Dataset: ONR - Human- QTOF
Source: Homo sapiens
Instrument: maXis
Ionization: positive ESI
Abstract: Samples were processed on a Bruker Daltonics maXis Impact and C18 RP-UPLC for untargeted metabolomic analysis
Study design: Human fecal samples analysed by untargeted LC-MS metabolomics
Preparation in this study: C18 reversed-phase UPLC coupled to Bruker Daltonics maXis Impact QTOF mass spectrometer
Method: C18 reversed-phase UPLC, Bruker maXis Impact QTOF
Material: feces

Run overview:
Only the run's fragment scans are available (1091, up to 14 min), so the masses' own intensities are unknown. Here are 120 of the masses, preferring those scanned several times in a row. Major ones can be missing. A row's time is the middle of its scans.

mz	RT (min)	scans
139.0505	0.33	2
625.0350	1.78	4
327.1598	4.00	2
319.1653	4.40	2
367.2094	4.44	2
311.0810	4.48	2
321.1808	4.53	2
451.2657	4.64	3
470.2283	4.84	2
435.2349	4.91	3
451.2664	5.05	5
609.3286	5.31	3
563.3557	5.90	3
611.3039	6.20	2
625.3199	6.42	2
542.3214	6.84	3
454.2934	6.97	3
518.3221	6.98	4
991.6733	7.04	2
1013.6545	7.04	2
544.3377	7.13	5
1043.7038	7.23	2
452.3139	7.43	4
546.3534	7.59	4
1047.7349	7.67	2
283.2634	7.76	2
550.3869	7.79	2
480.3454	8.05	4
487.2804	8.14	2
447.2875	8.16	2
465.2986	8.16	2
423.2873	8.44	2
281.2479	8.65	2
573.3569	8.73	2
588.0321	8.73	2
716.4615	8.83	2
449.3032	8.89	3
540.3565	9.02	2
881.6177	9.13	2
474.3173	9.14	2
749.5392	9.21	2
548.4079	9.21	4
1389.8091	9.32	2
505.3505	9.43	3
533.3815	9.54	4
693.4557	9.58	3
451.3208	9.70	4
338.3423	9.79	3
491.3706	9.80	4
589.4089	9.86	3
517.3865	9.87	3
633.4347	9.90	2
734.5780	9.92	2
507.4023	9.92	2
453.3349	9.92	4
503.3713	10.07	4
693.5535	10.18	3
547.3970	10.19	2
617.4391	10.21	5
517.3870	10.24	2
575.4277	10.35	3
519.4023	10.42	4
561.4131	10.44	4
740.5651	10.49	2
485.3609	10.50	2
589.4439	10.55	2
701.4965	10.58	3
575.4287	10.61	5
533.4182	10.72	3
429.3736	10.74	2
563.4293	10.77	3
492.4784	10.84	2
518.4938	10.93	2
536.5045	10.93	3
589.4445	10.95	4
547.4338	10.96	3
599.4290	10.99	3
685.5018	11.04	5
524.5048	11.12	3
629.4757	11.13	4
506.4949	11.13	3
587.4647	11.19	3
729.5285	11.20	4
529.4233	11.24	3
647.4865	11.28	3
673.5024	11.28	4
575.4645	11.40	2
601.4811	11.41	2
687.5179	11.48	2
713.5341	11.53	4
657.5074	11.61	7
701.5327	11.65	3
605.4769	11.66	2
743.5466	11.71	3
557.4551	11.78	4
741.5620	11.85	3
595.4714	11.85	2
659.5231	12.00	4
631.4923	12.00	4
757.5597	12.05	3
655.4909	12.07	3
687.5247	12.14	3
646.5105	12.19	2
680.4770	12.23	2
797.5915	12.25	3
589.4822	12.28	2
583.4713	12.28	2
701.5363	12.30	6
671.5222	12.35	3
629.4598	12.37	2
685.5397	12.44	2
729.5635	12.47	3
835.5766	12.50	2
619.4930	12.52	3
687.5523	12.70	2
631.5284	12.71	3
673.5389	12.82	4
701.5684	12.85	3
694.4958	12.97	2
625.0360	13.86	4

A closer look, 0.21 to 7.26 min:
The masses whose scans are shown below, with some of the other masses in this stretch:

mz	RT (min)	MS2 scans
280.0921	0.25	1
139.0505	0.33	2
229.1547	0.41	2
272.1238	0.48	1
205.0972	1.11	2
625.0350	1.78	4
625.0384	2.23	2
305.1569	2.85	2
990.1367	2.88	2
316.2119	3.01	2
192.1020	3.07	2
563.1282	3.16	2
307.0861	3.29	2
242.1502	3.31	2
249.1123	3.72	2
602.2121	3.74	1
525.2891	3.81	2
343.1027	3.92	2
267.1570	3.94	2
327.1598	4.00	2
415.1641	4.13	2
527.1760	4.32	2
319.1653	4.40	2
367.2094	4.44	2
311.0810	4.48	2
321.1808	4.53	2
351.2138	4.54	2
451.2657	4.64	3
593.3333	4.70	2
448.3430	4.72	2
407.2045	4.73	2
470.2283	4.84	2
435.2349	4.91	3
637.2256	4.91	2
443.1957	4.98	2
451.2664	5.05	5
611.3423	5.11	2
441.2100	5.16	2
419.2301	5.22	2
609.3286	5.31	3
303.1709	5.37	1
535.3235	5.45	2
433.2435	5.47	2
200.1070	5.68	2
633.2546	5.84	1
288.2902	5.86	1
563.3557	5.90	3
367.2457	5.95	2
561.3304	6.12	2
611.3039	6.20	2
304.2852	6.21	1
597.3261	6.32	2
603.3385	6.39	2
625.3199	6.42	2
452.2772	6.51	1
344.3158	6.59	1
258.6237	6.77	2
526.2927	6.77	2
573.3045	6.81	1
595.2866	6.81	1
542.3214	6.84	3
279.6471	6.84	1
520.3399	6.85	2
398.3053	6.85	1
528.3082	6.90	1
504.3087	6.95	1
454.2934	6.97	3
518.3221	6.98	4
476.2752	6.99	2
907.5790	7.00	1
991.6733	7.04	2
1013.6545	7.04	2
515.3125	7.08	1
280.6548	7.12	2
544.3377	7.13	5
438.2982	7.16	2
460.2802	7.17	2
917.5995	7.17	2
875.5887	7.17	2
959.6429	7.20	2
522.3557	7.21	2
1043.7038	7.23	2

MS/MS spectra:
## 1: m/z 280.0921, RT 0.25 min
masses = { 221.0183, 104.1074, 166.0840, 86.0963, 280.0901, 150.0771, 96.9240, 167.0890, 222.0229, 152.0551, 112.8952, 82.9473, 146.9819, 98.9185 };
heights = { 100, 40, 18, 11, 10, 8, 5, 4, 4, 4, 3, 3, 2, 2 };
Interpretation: Likely Glycero-3-phosphocholine, C[N+](C)(C)CCOP(=O)([O-])OCC(O)CO (C8H20NO6P, [M+Na]+). Class: Glycerophospholipids.
Assigned peaks:
  86.0963: C5H12N+
  104.1074: C5H14NO+ choline
  221.0183: C5H11NaO6P+ loss of C3H9N
  280.0901: C8H20NNaO6P+ (precursor)
Possible structures for C8H20NO6P [M+Na]+ (probability):
  Glycero-3-phosphocholine, C[N+](C)(C)CCOP(=O)([O-])OCC(O)CO: 84%
  beta-glycerylphosphocholine, C[N+](C)(C)CCOP(=O)([O-])OC(CO)CO: 7%
  other: 9%

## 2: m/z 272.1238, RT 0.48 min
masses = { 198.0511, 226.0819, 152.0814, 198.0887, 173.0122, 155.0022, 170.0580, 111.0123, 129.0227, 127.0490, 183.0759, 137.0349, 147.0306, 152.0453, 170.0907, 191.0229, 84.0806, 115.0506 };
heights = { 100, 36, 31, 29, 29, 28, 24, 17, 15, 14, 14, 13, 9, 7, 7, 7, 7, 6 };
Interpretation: Tentative composition C11H18N3O5+.
Assigned peaks:
  84.0806: C5H10N+
  115.0506: C4H7N2O2+
  137.0349: C6H5N2O2+
  152.0453: C6H6N3O2+
  152.0814: C7H10N3O+
  170.0580: C8H10O4+•
  183.0759: C8H11N2O3+ loss of C3H7NO2
  198.0511: C7H8N3O4+ loss of C4H10O
  226.0819: C9H12N3O4+ loss of C2H6O

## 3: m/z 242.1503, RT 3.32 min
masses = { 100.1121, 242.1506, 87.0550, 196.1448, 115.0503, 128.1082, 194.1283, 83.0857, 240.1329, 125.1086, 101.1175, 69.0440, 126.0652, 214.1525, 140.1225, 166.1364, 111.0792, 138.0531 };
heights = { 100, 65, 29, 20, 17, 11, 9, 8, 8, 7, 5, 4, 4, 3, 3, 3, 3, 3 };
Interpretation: Likely formula C11H19N3O3 ([M+H]+, ion C11H20N3O3+). Class: Carboxylic acids and derivatives.
Assigned peaks:
  83.0857: C6H11+
  87.0550: C3H7N2O+
  100.1121: C6H14N+
  115.0503: C4H7N2O2+
  128.1082: C7H14NO+
  194.1283: C10H16N3O+ loss of CH4O2
  196.1448: C10H18N3O+ loss of CH2O2
  242.1506: C11H20N3O3+ (precursor)

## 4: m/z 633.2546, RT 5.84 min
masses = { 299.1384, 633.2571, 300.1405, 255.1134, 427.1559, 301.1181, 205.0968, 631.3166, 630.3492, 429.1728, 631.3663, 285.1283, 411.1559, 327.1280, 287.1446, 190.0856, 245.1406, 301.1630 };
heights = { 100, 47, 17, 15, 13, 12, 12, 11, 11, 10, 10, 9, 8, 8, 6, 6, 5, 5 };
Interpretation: Tentative composition C33H37N4O9+.

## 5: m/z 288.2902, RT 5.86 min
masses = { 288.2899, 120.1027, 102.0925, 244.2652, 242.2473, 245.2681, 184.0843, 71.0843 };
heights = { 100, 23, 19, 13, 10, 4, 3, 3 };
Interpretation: Tentatively dodecyl-bis(2-hydroxyethyl)-methylazanium, CCCCCCCCCCCC[N+](C)(CCO)CCO or a related isomer (C17H38NO2, [M]+).
Assigned peaks:
  102.0925: C5H12NO+
  120.1027: C5H14NO2+
  288.2899: C17H38NO2+ (precursor)

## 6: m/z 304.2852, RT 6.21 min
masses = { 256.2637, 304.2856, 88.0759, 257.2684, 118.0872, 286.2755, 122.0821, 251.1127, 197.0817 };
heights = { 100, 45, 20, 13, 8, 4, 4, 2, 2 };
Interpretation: Tentatively N,N-bis(2-hydroxyethyl)tridecan-1-amine oxide, CCCCCCCCCCCCC[N+]([O-])(CCO)CCO or a related isomer (C17H37NO3, [M+H]+).
Assigned peaks:
  88.0759: C4H10NO+
  118.0872: C5H12NO2+
  256.2637: C16H34NO+ loss of CH4O2
  304.2856: C17H38NO3+ (precursor)

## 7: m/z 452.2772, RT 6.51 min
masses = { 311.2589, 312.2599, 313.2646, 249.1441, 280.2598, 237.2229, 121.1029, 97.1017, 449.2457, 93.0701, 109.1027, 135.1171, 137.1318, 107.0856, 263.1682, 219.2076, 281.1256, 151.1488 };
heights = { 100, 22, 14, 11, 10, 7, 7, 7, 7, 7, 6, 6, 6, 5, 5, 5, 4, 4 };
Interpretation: [M+H]+ of LPE 16:1, C21H42NO7P (rule-based lipid annotation). Double-bond position and branching are not determined.
Assigned peaks:
  93.0701: C7H9+
  97.1017: C7H13+
  107.0856: C8H11+
  135.1171: C10H15+
  137.1318: C10H17+
  151.1488: C11H19+
  311.2589: C19H35O3+

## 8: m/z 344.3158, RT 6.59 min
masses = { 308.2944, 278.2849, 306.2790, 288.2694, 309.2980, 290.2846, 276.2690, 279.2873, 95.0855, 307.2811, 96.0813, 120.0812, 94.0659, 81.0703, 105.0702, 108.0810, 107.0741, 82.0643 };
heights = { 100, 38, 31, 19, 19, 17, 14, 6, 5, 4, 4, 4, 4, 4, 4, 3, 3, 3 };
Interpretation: Likely formula C20H41NO3 ([M+H]+, ion C20H42NO3+).
Assigned peaks:
  94.0659: C6H8N+
  95.0855: C7H11+
  96.0813: C6H10N+
  120.0812: C8H10N+
  276.2690: C19H34N+
  278.2849: C19H36N+
  290.2846: C20H36N+ loss of 3 H2O
  308.2944: C20H38NO+ loss of 2 H2O

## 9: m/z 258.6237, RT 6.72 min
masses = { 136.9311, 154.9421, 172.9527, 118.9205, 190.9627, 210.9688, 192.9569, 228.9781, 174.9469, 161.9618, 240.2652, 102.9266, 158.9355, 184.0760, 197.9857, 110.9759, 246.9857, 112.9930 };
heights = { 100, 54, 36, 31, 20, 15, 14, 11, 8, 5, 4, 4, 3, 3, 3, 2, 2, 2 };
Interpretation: Likely inorganic or metal-containing ion.

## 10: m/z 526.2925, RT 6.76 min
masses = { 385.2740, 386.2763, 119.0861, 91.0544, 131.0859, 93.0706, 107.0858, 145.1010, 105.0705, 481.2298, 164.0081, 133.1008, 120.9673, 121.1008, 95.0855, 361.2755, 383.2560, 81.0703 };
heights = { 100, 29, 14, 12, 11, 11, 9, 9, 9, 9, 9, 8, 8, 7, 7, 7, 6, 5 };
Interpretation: lysophosphatidylethanolamine; LPE 22:6; C27H44NO7P; [M+H]+. Double-bond position and branching are not determined.
Assigned peaks:
  81.0703: C6H9+
  91.0544: C7H7+
  93.0706: C7H9+
  95.0855: C7H11+
  105.0705: C8H9+
  107.0858: C8H11+
  119.0861: C9H11+
  121.1008: C9H13+
  131.0859: C10H11+
  133.1008: C10H13+
  145.1010: C11H13+
  361.2755: C23H37O3+
  383.2560: C18H40O6P+
  385.2740: C25H37O3+

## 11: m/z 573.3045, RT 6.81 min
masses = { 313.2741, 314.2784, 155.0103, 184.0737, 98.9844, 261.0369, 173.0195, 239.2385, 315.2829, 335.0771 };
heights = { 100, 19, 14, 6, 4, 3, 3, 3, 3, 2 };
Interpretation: Probably LPI 16:0, C25H49O12P, as [M+H]+.
Assigned peaks:
  155.0103: C3H8O5P+
  313.2741: C19H37O3+

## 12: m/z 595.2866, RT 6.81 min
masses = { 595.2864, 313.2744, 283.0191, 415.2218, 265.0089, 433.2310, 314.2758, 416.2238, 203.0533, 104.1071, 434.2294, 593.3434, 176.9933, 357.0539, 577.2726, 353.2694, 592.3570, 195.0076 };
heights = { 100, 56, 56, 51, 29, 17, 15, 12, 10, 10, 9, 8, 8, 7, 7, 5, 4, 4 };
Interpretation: Elutes with scan 11, and the two masses fit one molecule, C25H49O12P, as [M+H]+ there and [M+Na]+ here. Probably LPI 16:0, C25H49O12P, as [M+Na]+.
Assigned peaks:
  176.9933: C3H7NaO5P+
  203.0533: C6H12NaO6+
  265.0089: C6H11NaO8P+
  283.0191: C6H13NaO9P+
  313.2744: C19H37O3+
  353.2694: C21H37O4+
  415.2218: C19H37NaO6P+
  595.2864: C25H49NaO12P+ (precursor)

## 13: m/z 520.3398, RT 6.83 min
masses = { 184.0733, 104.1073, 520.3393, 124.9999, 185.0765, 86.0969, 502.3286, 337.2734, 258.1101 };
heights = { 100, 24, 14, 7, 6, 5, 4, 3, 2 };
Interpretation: LPC 18:2, C26H50NO7P, [M+H]+; lysophosphatidylcholine by its class-specific fragments.
Assigned peaks:
  86.0969: C5H12N+
  104.1073: C5H14NO+
  124.9999: C2H6O4P+
  184.0733: C5H15NO4P+
  502.3286: C26H49NO6P+ loss of H2O
  520.3393: C26H51NO7P+ (precursor)

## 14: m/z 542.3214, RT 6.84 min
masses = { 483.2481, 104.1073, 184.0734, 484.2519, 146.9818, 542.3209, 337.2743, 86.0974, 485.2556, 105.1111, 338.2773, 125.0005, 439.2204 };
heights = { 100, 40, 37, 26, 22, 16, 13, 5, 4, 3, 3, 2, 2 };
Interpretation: Elutes with scan 13, and the two masses fit one molecule, C26H50NO7P, as [M+H]+ there and [M+Na]+ here. So this ion is probably C26H50NNaO7P+.
Assigned peaks:
  86.0974: C5H12N+
  104.1073: C5H14NO+
  146.9818: C2H5NaO4P+
  337.2743: C21H37O3+
  483.2481: C23H41NaO7P+ loss of C3H9N
  542.3209: C26H50NNaO7P+ (precursor)

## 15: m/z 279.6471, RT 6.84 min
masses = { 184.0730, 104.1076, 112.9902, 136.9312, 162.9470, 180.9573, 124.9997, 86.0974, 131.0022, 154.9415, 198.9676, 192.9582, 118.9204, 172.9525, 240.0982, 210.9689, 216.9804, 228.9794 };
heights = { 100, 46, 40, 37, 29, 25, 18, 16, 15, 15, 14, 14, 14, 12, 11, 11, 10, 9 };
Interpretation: No confident formula. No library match.

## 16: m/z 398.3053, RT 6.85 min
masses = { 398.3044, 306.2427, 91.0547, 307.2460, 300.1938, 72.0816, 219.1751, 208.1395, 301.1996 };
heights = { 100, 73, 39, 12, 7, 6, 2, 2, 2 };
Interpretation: Likely formula C26H40NO2 ([M]+, ion C26H40NO2+). Class: Benzene and substituted derivatives.
Assigned peaks:
  72.0816: C4H10N+
  91.0547: C7H7+
  306.2427: C19H32NO2+ loss of C7H8
  398.3044: C26H40NO2+ (precursor)
Possible structures for C26H40NO2 [M]+ (probability):
  CC(C)CC(C)(C)c1ccc(OCCOCC[N+](C)(C)Cc2ccccc2)cc1: 24%
  other: 76%

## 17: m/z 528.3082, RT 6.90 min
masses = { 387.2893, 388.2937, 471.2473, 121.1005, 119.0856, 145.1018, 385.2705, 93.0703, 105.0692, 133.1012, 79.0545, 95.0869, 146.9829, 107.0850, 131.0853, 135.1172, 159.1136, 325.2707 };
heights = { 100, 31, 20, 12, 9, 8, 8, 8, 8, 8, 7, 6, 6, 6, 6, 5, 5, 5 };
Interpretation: Composition C27H47NO7P+; not identified further.
Assigned peaks:
  79.0545: C6H7+
  93.0703: C7H9+
  105.0692: C8H9+
  107.0850: C8H11+
  119.0856: C9H11+
  121.1005: C9H13+
  131.0853: C10H11+
  133.1012: C10H13+
  135.1172: C10H15+
  145.1018: C11H13+
  387.2893: C25H39O3+

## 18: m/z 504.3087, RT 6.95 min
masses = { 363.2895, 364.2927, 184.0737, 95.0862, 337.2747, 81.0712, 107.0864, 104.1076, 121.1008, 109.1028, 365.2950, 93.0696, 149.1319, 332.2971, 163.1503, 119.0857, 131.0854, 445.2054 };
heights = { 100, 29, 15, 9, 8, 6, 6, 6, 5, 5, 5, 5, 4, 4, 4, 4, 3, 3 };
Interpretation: Composition C25H47NO7P+; not identified further. Class: Glycerophospholipids.
Assigned peaks:
  93.0696: C7H9+
  95.0862: C7H11+
  104.1076: C5H14NO+
  107.0864: C8H11+
  121.1008: C9H13+
  184.0737: C5H15NO4P+
  337.2747: C21H37O3+
  363.2895: C23H39O3+

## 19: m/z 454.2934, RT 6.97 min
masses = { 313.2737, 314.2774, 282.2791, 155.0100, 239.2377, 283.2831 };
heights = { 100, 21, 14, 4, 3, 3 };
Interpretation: [M+H]+ of LPE 16:0, C21H44NO7P (rule-based lipid annotation).
Assigned peaks:
  155.0100: C3H8O5P+
  282.2791: C18H36NO+
  313.2737: C19H37O3+

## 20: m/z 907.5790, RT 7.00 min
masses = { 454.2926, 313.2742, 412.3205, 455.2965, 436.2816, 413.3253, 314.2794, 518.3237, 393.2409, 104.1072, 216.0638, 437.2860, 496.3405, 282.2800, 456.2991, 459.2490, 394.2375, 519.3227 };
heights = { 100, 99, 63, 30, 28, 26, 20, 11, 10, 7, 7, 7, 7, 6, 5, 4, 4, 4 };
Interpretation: Elutes with scan 19, and together they fit one molecule, C21H44NO7P, as [M+H]+ there and [2M+H]+ here. The ion is then C42H89N2O14P2+.
Assigned peaks:
  104.1072: C5H14NO+
  216.0638: C5H15NO6P+
  282.2800: C18H36NO+
  313.2742: C19H37O3+
  393.2409: C19H38O6P+
  436.2816: C21H43NO6P+
  496.3405: C24H51NO7P+

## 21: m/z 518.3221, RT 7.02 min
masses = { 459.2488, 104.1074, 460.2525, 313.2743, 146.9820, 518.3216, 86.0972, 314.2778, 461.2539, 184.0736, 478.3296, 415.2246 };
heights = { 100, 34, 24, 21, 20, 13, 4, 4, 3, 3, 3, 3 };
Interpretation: [M+Na]+ of C24H50NO7P. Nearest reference: LPC 16:0; the fit is partial.
Assigned peaks:
  86.0972: C5H12N+
  104.1074: C5H14NO+
  146.9820: C2H5NaO4P+
  313.2743: C19H37O3+
  415.2246: C19H37NaO6P+
  459.2488: C21H41NaO7P+ loss of C3H9N
  518.3216: C24H50NNaO7P+ (precursor)

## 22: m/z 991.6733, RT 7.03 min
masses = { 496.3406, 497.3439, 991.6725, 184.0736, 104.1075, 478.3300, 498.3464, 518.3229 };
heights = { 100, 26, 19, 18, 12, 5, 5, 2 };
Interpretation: Appears at about the same time as scan 21, and together they fit one molecule, C24H50NO7P, as [M+Na]+ there and [2M+H]+ here. That would make the ion C48H101N2O14P2+.
Assigned peaks:
  104.1075: C5H14NO+
  184.0736: C5H15NO4P+
  478.3300: C24H49NO6P+
  496.3406: C24H51NO7P+
  991.6725: C48H101N2O14P2+ (precursor)

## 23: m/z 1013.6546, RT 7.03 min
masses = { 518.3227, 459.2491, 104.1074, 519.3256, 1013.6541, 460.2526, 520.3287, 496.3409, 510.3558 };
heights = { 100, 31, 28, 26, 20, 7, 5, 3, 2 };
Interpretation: Elutes with scan 21, and the two masses fit one molecule, C24H50NO7P, as [M+Na]+ there and [2M+Na]+ here. So this ion is probably C48H100N2NaO14P2+.
Assigned peaks:
  104.1074: C5H14NO+
  518.3227: C24H50NNaO7P+

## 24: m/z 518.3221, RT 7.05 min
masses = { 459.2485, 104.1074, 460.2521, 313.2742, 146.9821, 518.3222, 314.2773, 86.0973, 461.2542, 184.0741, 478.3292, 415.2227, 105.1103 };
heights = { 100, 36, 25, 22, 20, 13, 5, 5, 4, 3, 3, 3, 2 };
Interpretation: Tentative: LPC 16:0 (C24H50NO7P, [M+Na]+). Branching and the place of the chain on the backbone are not determined.
Assigned peaks:
  86.0973: C5H12N+
  104.1074: C5H14NO+
  146.9821: C2H5NaO4P+
  313.2742: C19H37O3+
  415.2227: C19H37NaO6P+
  459.2485: C21H41NaO7P+ loss of C3H9N
  518.3222: C24H50NNaO7P+ (precursor)

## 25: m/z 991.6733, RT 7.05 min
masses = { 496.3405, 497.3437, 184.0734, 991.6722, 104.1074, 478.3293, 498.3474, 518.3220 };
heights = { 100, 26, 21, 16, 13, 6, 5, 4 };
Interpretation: Appears at about the same time as scan 21, and together they fit one molecule, C24H50NO7P, as [M+Na]+ there and [2M+H]+ here. So this ion is probably C48H101N2O14P2+.
Assigned peaks:
  104.1074: C5H14NO+
  184.0734: C5H15NO4P+
  478.3293: C24H49NO6P+
  496.3405: C24H51NO7P+
  991.6722: C48H101N2O14P2+ (precursor)

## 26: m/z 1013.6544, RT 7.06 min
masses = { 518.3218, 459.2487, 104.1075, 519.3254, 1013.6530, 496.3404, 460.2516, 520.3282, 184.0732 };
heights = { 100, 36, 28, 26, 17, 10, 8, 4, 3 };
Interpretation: Comes out with scan 21, and together they fit one molecule, C24H50NO7P, as [M+Na]+ there and [2M+Na]+ here. So this ion is probably C48H100N2NaO14P2+.
Assigned peaks:
  104.1075: C5H14NO+
  518.3218: C24H50NNaO7P+
  1013.6530: C48H100N2NaO14P2+ (precursor)

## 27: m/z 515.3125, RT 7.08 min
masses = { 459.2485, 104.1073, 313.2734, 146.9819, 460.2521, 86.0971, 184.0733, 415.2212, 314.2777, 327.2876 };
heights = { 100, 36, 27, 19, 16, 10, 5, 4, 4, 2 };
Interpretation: By mass alone: 104.1073 C5H14NO+, 86.0971 C5H12N+. Often a marker: 104.1073 (choline); isomers are possible. Formula candidates: C29H43N2O6+, score 0.20. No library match.

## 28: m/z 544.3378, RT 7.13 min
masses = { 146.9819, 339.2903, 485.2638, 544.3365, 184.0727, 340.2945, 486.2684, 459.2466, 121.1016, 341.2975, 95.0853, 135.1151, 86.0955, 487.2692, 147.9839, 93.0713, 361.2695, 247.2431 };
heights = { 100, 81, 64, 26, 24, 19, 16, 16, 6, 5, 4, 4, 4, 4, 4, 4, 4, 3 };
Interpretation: Likely formula C26H52NO7P ([M+Na]+, ion C26H52NNaO7P+). Class: Glycerophospholipids.
Assigned peaks:
  95.0853: C7H11+
  121.1016: C9H13+
  146.9819: C2H5NaO4P+
  339.2903: C21H39O3+
  485.2638: C23H43NaO7P+ loss of C3H9N
  544.3365: C26H52NNaO7P+ (precursor)

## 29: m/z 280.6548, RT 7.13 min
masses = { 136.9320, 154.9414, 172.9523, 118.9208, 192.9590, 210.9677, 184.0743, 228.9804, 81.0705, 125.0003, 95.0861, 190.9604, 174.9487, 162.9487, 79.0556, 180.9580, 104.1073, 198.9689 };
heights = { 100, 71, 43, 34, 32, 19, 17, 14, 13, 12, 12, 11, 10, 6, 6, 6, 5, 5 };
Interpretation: Likely inorganic or metal-containing ion.

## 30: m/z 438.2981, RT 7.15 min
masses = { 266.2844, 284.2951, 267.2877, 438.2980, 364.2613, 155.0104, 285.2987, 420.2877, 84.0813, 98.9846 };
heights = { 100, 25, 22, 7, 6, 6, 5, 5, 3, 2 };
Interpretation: Lipid LPE O-16:1 (C21H44NO6P, [M+H]+), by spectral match.
Assigned peaks:
  84.0813: C5H10N+
  98.9846: H4O4P+
  155.0104: C3H8O5P+
  266.2844: C18H36N+
  284.2951: C18H38NO+
  364.2613: C18H39NO4P+ loss of C3H6O2
  420.2877: C21H43NO5P+ loss of H2O
  438.2980: C21H45NO6P+ (precursor)

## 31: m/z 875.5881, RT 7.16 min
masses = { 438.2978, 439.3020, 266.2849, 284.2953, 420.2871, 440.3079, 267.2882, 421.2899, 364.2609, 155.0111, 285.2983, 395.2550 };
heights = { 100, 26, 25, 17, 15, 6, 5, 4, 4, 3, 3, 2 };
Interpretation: Appears at about the same time as scan 30, and together they fit one molecule, C21H44NO6P, as [M+H]+ there and [2M+H]+ here. That would make the ion C42H89N2O12P2+.
Assigned peaks:
  266.2849: C18H36N+
  284.2953: C18H38NO+
  364.2609: C18H39NO4P+
  420.2871: C21H43NO5P+
  438.2978: C21H45NO6P+

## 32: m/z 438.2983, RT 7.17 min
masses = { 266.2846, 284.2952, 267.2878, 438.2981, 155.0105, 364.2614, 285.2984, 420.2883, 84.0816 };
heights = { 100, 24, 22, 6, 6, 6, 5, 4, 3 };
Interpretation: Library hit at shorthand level: LPE O-16:1 | C21H44NO6P | [M+H]+.
Assigned peaks:
  84.0816: C5H10N+
  155.0105: C3H8O5P+
  266.2846: C18H36N+
  284.2952: C18H38NO+
  364.2614: C18H39NO4P+ loss of C3H6O2
  420.2883: C21H43NO5P+ loss of H2O
  438.2981: C21H45NO6P+ (precursor)

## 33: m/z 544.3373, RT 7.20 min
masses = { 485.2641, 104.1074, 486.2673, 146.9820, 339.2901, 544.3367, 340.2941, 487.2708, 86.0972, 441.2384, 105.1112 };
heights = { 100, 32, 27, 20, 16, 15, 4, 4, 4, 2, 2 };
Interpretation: C26H52NO7P, [M+Na]+: LPC 18:1 or an isomer (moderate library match). The chain is known only by its carbons and double bonds.
Assigned peaks:
  86.0972: C5H12N+
  104.1074: C5H14NO+
  146.9820: C2H5NaO4P+
  339.2901: C21H39O3+
  441.2384: C21H39NaO6P+
  485.2641: C23H43NaO7P+ loss of C3H9N
  544.3367: C26H52NNaO7P+ (precursor)

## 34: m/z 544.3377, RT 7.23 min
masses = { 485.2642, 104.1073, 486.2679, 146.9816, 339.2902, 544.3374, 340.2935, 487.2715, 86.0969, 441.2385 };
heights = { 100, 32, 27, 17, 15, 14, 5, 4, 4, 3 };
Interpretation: [M+Na]+ of C26H52NO7P. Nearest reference: LPC 18:1; the fit is partial.
Assigned peaks:
  86.0969: C5H12N+
  104.1073: C5H14NO+
  146.9816: C2H5NaO4P+
  339.2902: C21H39O3+
  441.2385: C21H39NaO6P+
  485.2642: C23H43NaO7P+ loss of C3H9N
  544.3374: C26H52NNaO7P+ (precursor)

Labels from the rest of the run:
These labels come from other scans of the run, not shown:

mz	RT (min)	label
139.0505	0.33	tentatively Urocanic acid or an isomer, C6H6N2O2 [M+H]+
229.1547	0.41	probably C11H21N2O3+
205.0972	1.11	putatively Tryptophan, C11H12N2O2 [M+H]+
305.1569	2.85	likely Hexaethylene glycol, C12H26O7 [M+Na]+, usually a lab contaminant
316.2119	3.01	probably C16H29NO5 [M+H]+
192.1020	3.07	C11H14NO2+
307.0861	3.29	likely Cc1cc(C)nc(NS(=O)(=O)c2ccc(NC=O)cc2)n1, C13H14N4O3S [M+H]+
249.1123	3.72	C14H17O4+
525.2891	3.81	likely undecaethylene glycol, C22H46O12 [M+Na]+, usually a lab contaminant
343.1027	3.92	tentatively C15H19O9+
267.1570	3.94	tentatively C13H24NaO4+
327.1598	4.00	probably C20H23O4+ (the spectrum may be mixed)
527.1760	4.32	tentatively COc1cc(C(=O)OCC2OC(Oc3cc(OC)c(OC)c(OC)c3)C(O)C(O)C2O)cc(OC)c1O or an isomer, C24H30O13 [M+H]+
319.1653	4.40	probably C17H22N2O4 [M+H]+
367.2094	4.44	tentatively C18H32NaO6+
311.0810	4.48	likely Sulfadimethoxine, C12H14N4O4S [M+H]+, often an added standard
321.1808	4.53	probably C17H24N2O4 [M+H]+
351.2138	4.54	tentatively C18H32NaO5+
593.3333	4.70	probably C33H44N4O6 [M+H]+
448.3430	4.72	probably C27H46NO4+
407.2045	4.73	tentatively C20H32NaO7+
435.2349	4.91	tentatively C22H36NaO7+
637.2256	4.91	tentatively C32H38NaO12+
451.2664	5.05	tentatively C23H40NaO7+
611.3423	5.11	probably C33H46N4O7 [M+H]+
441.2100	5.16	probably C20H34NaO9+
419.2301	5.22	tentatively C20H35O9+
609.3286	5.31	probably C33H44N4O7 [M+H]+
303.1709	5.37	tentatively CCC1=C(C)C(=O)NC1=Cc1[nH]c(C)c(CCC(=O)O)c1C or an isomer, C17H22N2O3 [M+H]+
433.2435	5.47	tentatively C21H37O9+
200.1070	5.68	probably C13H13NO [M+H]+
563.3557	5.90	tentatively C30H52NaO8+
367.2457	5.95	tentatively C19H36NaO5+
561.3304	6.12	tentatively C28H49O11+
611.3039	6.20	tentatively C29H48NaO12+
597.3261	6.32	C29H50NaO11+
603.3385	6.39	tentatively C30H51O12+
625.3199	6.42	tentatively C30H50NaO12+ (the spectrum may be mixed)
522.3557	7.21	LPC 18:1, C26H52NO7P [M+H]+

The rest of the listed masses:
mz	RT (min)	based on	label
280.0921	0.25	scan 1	likely Glycero-3-phosphocholine, C8H20NO6P [M+Na]+
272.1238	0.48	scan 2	tentatively C11H18N3O5+
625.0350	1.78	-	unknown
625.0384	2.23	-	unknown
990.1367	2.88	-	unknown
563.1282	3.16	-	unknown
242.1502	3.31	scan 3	probably C11H19N3O3 [M+H]+
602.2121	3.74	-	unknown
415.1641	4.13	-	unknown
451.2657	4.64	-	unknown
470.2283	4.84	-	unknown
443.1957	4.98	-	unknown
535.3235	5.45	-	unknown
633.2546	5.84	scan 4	tentatively C33H37N4O9+
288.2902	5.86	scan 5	tentatively dodecyl-bis(2-hydroxyethyl)-methylazanium or an isomer, C17H38NO2 [M]+, usually a lab contaminant
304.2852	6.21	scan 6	tentatively N,N-bis(2-hydroxyethyl)tridecan-1-amine oxide or an isomer, C17H37NO3 [M+H]+, usually a lab contaminant
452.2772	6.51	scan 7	LPE 16:1, C21H42NO7P [M+H]+
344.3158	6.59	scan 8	probably C20H41NO3 [M+H]+
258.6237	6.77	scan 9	probably an inorganic or metal-containing ion
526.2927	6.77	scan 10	LPE 22:6, C27H44NO7P [M+H]+
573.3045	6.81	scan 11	likely LPI 16:0, C25H49O12P [M+H]+
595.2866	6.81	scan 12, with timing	probably [M+Na]+ of the molecule that gives 573.3045 (likely LPI 16:0)
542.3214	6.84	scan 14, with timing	probably [M+Na]+ of the molecule that gives 520.3399 (LPC 18:2)
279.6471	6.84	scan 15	unknown
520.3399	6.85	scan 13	LPC 18:2, C26H50NO7P [M+H]+
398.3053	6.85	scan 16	probably C26H40NO2 [M]+
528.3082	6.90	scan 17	C27H47NO7P+
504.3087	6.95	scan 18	C25H47NO7P+
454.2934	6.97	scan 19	LPE 16:0, C21H44NO7P [M+H]+
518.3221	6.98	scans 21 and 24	tentatively LPC 16:0 or an isomer, C24H50NO7P [M+Na]+
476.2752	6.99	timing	probably [M+Na]+ of the molecule that gives 454.2934 (LPE 16:0)
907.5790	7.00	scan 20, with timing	probably [2M+H]+ of the molecule that gives 454.2934 (LPE 16:0)
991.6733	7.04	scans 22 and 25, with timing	probably [2M+H]+ of the molecule that gives 518.3221 (tentatively LPC 16:0 or an isomer)
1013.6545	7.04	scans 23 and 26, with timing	probably [2M+Na]+ of the molecule that gives 518.3221 (tentatively LPC 16:0 or an isomer)
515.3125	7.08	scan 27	unknown
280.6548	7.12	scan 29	probably an inorganic or metal-containing ion
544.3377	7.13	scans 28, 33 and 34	tentatively LPC 18:1 or an isomer, C26H52NO7P [M+Na]+
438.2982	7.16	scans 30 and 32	putatively LPE O-16:1, C21H44NO6P [M+H]+
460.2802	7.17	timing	probably [M+Na]+ of the molecule that gives 438.2982 (putatively LPE O-16:1)
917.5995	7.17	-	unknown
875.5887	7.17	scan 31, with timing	probably [2M+H]+ of the molecule that gives 438.2982 (putatively LPE O-16:1)
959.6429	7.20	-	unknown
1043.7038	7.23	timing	probably [2M+H]+ of the molecule that gives 522.3557 (LPC 18:1)

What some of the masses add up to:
- At 6.81 min, 2 masses probably come from one molecule, likely LPI 16:0 (C25H49O12P): 573.3045 [M+H]+ and 595.2866 [M+Na]+.
- At 6.85 min, 2 masses probably come from one molecule, LPC 18:2 (C26H50NO7P): 520.3399 [M+H]+ and 542.3214 [M+Na]+.
- At 6.97 min, 3 masses probably come from one molecule, LPE 16:0 (C21H44NO7P): 454.2934 [M+H]+, 476.2752 [M+Na]+ and 907.5790 [2M+H]+.
- At 6.98 min, 3 masses probably come from one molecule, tentatively LPC 16:0 or an isomer (C24H50NO7P): 518.3221 [M+Na]+, 991.6733 [2M+H]+ and 1013.6545 [2M+Na]+.
- At 7.16 min, 3 masses probably come from one molecule, putatively LPE O-16:1 (C21H44NO6P): 438.2982 [M+H]+, 460.2802 [M+Na]+ and 875.5887 [2M+H]+.
- At 7.21 min, 2 masses probably come from one molecule, LPC 18:1 (C26H52NO7P): 522.3557 [M+H]+ and 1043.7038 [2M+H]+.